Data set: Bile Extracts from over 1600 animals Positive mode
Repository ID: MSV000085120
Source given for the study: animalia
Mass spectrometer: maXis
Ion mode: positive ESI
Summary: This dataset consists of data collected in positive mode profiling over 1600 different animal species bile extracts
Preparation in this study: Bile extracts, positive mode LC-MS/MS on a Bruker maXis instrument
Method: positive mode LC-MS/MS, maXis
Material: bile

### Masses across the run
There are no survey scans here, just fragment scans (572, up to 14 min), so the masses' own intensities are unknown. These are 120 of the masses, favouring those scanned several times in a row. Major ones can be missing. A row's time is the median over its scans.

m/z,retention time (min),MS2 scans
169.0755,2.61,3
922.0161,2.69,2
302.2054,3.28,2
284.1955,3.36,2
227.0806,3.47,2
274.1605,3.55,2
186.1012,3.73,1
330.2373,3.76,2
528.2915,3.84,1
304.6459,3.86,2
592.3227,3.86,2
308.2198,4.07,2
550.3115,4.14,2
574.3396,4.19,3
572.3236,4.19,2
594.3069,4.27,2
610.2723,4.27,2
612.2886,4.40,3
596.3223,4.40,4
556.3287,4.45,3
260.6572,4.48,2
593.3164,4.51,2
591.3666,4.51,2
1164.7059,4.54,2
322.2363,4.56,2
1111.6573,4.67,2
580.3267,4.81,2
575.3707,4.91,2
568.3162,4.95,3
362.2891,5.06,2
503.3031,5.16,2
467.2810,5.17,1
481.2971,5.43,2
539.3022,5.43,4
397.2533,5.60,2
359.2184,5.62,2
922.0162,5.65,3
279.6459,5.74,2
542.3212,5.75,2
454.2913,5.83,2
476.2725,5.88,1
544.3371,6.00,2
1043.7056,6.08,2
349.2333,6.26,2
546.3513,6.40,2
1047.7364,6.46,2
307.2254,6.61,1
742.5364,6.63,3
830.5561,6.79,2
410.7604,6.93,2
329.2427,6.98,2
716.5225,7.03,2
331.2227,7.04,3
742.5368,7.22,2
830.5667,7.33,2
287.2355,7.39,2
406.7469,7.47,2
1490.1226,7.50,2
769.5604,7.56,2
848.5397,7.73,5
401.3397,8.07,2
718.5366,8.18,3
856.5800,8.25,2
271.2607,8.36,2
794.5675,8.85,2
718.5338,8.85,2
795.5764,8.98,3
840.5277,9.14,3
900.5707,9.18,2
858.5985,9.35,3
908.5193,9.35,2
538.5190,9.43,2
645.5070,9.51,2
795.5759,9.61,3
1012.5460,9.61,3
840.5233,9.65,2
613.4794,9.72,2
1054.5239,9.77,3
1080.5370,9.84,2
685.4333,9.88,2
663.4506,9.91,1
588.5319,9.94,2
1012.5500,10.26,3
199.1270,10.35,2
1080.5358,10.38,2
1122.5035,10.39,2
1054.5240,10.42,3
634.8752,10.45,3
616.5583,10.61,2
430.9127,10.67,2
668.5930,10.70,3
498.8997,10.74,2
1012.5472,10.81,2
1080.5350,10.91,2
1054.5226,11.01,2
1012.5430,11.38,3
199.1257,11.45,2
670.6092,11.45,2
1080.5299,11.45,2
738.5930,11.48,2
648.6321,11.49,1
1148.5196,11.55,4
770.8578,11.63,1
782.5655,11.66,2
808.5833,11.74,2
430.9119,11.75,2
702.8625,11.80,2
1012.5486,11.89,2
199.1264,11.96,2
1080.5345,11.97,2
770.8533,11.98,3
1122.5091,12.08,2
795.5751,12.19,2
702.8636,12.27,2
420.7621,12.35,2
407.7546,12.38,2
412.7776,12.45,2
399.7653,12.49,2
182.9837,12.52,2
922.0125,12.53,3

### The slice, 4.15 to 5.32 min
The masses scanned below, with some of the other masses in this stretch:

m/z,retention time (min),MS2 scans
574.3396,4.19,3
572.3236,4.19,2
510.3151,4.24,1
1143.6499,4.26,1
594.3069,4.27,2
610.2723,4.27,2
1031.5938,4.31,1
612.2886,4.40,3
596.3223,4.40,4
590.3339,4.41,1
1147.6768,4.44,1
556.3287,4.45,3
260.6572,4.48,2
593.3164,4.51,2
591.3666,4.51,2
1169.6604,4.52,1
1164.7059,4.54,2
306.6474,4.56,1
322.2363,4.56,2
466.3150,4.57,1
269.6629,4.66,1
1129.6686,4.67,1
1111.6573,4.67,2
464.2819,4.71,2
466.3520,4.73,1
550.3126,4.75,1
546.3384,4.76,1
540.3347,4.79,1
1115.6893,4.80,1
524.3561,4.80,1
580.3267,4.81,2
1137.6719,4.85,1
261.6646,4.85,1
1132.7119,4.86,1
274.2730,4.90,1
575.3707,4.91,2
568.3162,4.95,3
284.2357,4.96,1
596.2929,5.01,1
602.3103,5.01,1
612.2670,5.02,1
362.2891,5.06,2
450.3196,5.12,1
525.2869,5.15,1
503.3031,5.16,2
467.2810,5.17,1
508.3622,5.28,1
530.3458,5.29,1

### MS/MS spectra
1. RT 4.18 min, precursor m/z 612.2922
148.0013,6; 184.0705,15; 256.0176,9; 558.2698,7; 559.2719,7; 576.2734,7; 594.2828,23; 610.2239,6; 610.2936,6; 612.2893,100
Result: Formula C35H38FN5O4 ([M+H]+), rings plus double bonds: 19. No structure assigned.

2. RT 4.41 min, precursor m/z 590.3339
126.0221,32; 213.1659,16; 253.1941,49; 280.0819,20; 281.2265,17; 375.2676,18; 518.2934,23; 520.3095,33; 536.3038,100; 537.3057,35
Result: Assigned product ions: 536.3038 C29H46NO6S+, 518.2934 C29H44NO5S+, 280.0819 C10H18NO6S+, 253.1941 C19H25+, 213.1659 C13H25S+, 126.0221 C2H8NO3S+. Likely formula C29H51NO9S ([M+H]+, ion C29H52NO9S+). Likely class: Steroids and steroid derivatives.

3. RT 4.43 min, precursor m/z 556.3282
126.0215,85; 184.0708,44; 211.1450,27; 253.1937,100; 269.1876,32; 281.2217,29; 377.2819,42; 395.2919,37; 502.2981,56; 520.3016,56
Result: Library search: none. No formula scored well.

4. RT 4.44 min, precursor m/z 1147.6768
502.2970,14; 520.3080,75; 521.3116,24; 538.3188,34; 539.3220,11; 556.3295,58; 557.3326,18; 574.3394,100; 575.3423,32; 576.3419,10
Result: The ion is C58H103N2O16S2+. Much of the strong signal is not assigned to this ion.

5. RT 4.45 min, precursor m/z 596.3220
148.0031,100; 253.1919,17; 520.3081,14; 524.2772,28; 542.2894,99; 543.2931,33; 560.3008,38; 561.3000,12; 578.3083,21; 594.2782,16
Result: Neutral losses: H2O (water) to 578.3083. [M+Na]+ of C29H51NO8S; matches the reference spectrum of C(C)(C(=O)NCCS(=O)(=O)O)C(O)CCC(C)C1CCC2C3C(O)CC4CC(O)CCC4(C)C3CC(O)C12C. Stereochemistry is not determined.

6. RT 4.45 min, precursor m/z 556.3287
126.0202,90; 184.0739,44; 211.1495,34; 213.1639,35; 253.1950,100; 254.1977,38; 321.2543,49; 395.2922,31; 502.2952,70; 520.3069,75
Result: Level 4: C29H50NO7S+.

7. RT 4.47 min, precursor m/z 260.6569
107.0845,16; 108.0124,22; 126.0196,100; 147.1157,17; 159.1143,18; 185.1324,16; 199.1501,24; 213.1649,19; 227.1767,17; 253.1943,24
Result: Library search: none. No formula scored well.

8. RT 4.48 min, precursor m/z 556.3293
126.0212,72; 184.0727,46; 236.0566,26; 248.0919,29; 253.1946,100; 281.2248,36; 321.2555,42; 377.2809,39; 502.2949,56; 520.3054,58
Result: The ion is best explained as C29H50NO7S+.

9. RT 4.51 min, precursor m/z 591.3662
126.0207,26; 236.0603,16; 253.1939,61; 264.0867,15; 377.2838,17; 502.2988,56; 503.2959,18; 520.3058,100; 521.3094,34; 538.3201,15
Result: Fragments: 520.3058 C29H46NO5S+, 253.1939 C19H25+. [M+NH4]+ of C29H51NO8S; best candidate, uncertain: CC(CCC(O)C(C)C(=O)NCCS(=O)(=O)O)C1CCC2C3C(O)CC4CC(O)CCC4(C)C3CC(O)C12C. Likely class: Steroids and steroid derivatives.
Candidates for C29H51NO8S [M+NH4]+, with the chance of each: CC(CCC(O)C(C)C(=O)NCCS(=O)(=O)O)C1CCC2C3C(O)CC4CC(O)CCC4(C)C3CC(O)C12C (0.58); none of these (0.42)

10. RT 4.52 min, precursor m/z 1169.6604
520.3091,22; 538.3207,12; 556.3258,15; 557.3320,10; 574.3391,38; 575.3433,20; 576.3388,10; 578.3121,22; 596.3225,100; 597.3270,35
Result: Comes out with scan 9, and the two masses fit one molecule, C29H51NO8S, as [M+NH4]+ there and [2M+Na]+ here. So this ion is probably C58H102N2NaO16S2+.

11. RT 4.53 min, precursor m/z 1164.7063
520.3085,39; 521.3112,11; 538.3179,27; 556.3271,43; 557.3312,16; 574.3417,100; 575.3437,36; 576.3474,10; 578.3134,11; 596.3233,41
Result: Appears at about the same time as scan 9, and together they fit one molecule, C29H51NO8S, as [M+NH4]+ there and [2M+NH4]+ here. That would make the ion C58H106N3O16S2+.

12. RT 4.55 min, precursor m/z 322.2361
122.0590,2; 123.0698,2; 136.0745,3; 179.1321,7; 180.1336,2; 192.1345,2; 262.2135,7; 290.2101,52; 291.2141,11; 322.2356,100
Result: Fragment formulas: 290.2101 C18H28NO2+, 262.2135 C17H28NO+, 136.0745 C8H10NO+. [M+H]+ of C19H31NO3; a weak lead is methyl 12-(5-hydroxy-6-methyl-2-pyridinyl)dodecanoate, COC(=O)CCCCCCCCCCCc1ccc(O)c(C)n1 or something close to it.
Candidates for C19H31NO3 [M+H]+, with the chance of each: methyl 12-(5-hydroxy-6-methyl-2-pyridinyl)dodecanoate, COC(=O)CCCCCCCCCCCc1ccc(O)c(C)n1 (0.27); none of these (0.73)

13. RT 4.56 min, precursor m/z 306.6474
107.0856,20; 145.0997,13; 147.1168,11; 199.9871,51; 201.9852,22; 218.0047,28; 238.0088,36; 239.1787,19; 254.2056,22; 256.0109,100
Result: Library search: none. No formula scored well.

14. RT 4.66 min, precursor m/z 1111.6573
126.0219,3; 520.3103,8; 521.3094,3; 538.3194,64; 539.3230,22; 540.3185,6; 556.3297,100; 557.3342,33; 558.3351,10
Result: The ion is C58H99N2O14S2+. This ion alone may not settle the call. Much of the strong signal is not assigned to this ion.

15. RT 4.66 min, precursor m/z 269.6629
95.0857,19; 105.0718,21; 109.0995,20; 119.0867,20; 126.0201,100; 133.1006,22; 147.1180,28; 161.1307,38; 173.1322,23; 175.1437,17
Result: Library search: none. No formula scored well.

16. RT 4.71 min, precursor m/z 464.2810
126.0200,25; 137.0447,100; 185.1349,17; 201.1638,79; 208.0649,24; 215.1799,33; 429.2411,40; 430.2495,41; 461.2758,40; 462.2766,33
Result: The ion is C26H42NO4S+. This scan alone may not settle the call.

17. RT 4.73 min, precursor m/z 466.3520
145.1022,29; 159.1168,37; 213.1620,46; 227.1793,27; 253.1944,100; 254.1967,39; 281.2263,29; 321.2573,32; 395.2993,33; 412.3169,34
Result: Assigned ions: 253.1944 C19H25+, 213.1620 C16H21+. Likely formula C27H47NO5 ([M+H]+, ion C27H48NO5+). Likely class: Steroids and steroid derivatives.
Candidates, with the chance of each: CC(CCC(O)C(C)C(N)=O)C1CCC2C3C(O)CC4CC(O)CCC4(C)C3CC(O)C12C as [M+H]+ (in silico) (0.13); CC(C=CCC(C)C1CCC2C3C(O)CC4CC(O)CCC4(C)C3CC(O)C12C)C(=O)O as [M+NH4]+ (0.09); none of these (0.78)

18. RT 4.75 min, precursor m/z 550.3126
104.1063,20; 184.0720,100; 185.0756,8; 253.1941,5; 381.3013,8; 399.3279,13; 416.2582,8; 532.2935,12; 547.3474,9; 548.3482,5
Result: Assigned product ions: 253.1941 C19H25+, 104.1063 C5H14NO+. The ion is C26H49NO9P+. Likely class: Glycerophospholipids.

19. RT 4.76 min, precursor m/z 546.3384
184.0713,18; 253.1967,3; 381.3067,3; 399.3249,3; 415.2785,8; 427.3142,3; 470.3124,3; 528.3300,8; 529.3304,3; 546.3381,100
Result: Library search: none. No formula scored well.

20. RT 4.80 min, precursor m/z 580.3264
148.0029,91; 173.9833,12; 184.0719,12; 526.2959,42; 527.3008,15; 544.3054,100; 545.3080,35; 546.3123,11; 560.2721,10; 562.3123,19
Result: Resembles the [M+Na]+ spectrum of Taurodeoxycholic acid (CC(CCC(=O)NCCS(=O)(=O)O)C1CCC2C3CCC4CC(O)CCC4(C)C3CC(O)C12C, m/z 522.2860); the precursor differs by +C3H6O. Likely C29H51NO7S, observed as [M+Na]+. The formula is firmer than the structure.

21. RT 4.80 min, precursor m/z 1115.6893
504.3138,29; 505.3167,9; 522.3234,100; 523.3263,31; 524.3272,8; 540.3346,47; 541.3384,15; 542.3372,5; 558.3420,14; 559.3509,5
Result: The ion is C58H103N2O14S2+. Much of the strong signal is not assigned to this ion.

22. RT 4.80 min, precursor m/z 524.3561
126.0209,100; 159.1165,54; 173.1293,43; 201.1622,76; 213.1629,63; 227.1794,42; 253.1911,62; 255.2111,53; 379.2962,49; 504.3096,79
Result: Tentative composition C29H50NO7+. This scan alone may not settle the call.

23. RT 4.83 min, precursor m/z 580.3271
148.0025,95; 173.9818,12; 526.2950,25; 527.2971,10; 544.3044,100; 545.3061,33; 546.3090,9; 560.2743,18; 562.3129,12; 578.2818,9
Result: Assigned ions: 562.3129 C29H49NNaO6S+, 173.9818 C3H5NNaO4S+. Likely formula C29H51NO7S ([M+Na]+, ion C29H51NNaO7S+). Likely class: Steroids and steroid derivatives.

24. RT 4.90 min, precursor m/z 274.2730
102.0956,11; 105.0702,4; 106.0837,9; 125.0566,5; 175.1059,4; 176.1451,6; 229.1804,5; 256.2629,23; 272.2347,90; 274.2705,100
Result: Tentative composition C16H36NO2+. This scan alone may not settle the call.

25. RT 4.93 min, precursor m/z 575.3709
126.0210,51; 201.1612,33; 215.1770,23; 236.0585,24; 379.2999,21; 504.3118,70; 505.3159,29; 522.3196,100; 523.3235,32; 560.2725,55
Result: Peaks explained: 522.3196 C29H48NO5S+, 504.3118 C29H46NO4S+. Likely formula C29H51NO7S ([M+NH4]+, ion C29H55N2O7S+). Likely class: Steroids and steroid derivatives.
Candidates for C29H51NO7S [M+NH4]+, with the chance of each: CC(CCC(O)C(C)C(=O)NCCS(=O)(=O)O)C1CCC2C3C(O)CC4CC(O)CCC4(C)C3CCC12C (in silico) (0.17); none of these (0.83)

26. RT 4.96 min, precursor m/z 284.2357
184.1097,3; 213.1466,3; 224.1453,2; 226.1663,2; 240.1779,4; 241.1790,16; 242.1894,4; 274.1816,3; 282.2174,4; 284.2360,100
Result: Fragments: 242.1894 C17H24N+, 184.1097 C13H14N+. Tentative composition C20H30N+.

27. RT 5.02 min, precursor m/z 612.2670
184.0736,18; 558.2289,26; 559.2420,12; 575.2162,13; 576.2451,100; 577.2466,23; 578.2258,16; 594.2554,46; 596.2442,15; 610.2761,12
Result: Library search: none. Tentative formulas, best first: C36H39FN3O3S+, score 0.25; C41H36F2NO2+, score 0.25; C33H37F3N3O5+, score 0.25. Losses from the precursor: H2O to 594.2554, 2 H2O to 576.2451.

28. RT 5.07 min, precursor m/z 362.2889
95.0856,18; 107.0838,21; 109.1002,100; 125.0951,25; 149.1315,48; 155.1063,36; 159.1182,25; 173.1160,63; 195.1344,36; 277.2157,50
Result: Tentative composition C19H40NO5+.

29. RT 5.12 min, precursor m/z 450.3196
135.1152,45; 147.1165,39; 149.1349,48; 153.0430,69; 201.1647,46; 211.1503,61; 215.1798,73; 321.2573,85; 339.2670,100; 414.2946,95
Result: Likely Glycoursodeoxycholic acid, CC(CCC(=O)NCC(=O)O)C1CCC2C3C(O)CC4CC(O)CCC4(C)C3CCC12C (C26H43NO5, [M+H]+). Likely class: Steroids and steroid derivatives.
Candidates for C26H43NO5 [M+H]+, with the chance of each: Glycoursodeoxycholic acid, CC(CCC(=O)NCC(=O)O)C1CCC2C3C(O)CC4CC(O)CCC4(C)C3CCC12C (0.80); glycodeoxycholic acid, CC(CCC(=O)NCC(=O)O)C1CCC2C3CCC4CC(O)CCC4(C)C3CC(O)C12C (0.03); none of these (0.17)

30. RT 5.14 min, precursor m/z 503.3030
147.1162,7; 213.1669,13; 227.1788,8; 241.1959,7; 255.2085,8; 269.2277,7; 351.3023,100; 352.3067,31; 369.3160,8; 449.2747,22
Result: Likely formula C26H46O7S ([M+H]+, ion C26H47O7S+). Much of the strong signal is not assigned to this ion.

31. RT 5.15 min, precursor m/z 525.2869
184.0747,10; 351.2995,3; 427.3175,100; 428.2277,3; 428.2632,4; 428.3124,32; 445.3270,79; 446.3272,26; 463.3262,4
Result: Comes out with scan 30, and the two masses fit one molecule, C26H46O7S, as [M+H]+ there and [M+Na]+ here. So this ion is probably C26H46NaO7S+.

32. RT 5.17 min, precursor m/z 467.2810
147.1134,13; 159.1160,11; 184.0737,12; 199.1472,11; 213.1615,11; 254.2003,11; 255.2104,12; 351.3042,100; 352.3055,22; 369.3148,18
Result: Elutes with scan 30, and the two masses fit one molecule, C26H46O7S, as [M+H]+ there and [M+H-2H2O]+ here. So this ion is probably C26H43O5S+.

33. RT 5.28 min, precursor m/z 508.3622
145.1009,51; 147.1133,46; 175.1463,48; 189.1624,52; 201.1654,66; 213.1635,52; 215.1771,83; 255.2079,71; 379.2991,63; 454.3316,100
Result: Tentative composition C29H50NO6+. This scan alone may not settle the call.

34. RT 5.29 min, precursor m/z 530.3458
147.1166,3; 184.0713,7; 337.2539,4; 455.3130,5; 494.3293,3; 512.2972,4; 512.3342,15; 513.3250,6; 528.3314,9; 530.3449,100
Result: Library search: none. Tentative formulas, best first: C28H52NO6S+, score 0.14. Losses from the precursor: H2O to 512.3342, C2H5NO2 to 455.3130. By mass alone: 147.1166 C11H15+.

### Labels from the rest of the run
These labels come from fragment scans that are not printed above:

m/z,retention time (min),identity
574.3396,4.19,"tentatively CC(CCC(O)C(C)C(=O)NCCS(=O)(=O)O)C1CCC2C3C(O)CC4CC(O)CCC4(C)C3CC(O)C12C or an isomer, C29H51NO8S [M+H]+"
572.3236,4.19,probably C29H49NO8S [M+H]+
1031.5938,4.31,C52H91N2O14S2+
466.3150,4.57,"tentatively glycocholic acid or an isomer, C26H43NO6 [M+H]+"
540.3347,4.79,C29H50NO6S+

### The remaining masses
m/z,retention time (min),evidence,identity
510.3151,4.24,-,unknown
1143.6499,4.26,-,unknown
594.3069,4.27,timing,probably [M+Na]+ of the molecule that gives 572.3236 (C29H49NO8S)
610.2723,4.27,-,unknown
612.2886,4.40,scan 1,probably C35H38FN5O4 [M+H]+
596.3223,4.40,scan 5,"putatively CC(CCC(O)C(C)C(=O)NCCS(=O)(=O)O)C1CCC2C3C(O)CC4CC(O)CCC4(C)C3CC(O)C12C, C29H51NO8S [M+Na]+"
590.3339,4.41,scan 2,probably C29H51NO9S [M+H]+
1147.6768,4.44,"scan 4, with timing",probably [2M+H]+ of the molecule that gives 596.3223 (C29H51NO8S)
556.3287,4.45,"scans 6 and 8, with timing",probably [M+H-H2O]+ of the molecule that gives 591.3666 (C29H51NO8S)
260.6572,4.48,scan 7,unknown
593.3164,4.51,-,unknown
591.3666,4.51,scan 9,"tentatively CC(CCC(O)C(C)C(=O)NCCS(=O)(=O)O)C1CCC2C3C(O)CC4CC(O)CCC4(C)C3CC(O)C12C, C29H51NO8S [M+NH4]+"
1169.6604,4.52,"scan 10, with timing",probably [2M+Na]+ of the molecule that gives 591.3666 (C29H51NO8S)
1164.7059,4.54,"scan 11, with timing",probably [2M+NH4]+ of the molecule that gives 591.3666 (C29H51NO8S)
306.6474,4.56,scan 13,unknown
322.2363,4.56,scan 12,"tentatively methyl 12-(5-hydroxy-6-methyl-2-pyridinyl)dodecanoate or an isomer, C19H31NO3 [M+H]+"
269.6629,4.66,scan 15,unknown
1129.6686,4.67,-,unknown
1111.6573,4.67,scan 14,probably C58H99N2O14S2+ (the spectrum may be mixed)
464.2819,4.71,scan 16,probably C26H42NO4S+
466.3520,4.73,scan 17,probably C27H47NO5 [M+H]+
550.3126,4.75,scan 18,C26H49NO9P+
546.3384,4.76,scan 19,unknown
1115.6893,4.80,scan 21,probably C58H103N2O14S2+ (the spectrum may be mixed)
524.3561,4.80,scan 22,tentatively C29H50NO7+
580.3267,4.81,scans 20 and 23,probably C29H51NO7S [M+Na]+
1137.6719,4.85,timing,probably [2M+Na]+ of the molecule that gives 575.3707 (C29H51NO7S)
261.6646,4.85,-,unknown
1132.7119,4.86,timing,probably [2M+NH4]+ of the molecule that gives 575.3707 (C29H51NO7S)
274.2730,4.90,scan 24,tentatively C16H36NO2+
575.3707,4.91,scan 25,probably C29H51NO7S [M+NH4]+
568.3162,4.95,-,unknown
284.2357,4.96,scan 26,tentatively C20H30N+
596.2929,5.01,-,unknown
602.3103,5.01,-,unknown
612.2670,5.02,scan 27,unknown
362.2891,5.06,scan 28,tentatively C19H40NO5+
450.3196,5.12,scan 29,"likely Glycoursodeoxycholic acid, C26H43NO5 [M+H]+"
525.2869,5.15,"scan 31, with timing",probably [M+Na]+ of the molecule that gives 503.3031 (C26H46O7S)
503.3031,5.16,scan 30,probably C26H46O7S [M+H]+ (the spectrum may be mixed)
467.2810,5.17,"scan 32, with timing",probably [M+H-2H2O]+ of the molecule that gives 503.3031 (C26H46O7S)
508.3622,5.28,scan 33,tentatively C29H50NO6+
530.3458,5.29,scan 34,unknown

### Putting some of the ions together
- At 4.19 min, 2 masses probably come from one molecule, C29H49NO8S: 572.3236 [M+H]+ and 594.3069 [M+Na]+.
- At 4.40 min, 2 masses probably come from one molecule, putatively CC(CCC(O)C(C)C(=O)NCCS(=O)(=O)O)C1CCC2C3C(O)CC4CC(O)CCC4(C)C3CC(O)C12C (C29H51NO8S): 596.3223 [M+Na]+ and 1147.6768 [2M+H]+.
- At 4.51 min, 4 masses probably come from one molecule, tentatively CC(CCC(O)C(C)C(=O)NCCS(=O)(=O)O)C1CCC2C3C(O)CC4CC(O)CCC4(C)C3CC(O)C12C (C29H51NO8S): 591.3666 [M+NH4]+, 556.3287 [M+H-H2O]+, 1169.6604 [2M+Na]+ and 1164.7059 [2M+NH4]+.
- At 4.91 min, 3 masses probably come from one molecule, C29H51NO7S: 575.3707 [M+NH4]+, 1137.6719 [2M+Na]+ and 1132.7119 [2M+NH4]+.
- At 5.16 min, 3 masses probably come from one molecule, C26H46O7S: 503.3031 [M+H]+, 525.2869 [M+Na]+ and 467.2810 [M+H-2H2O]+.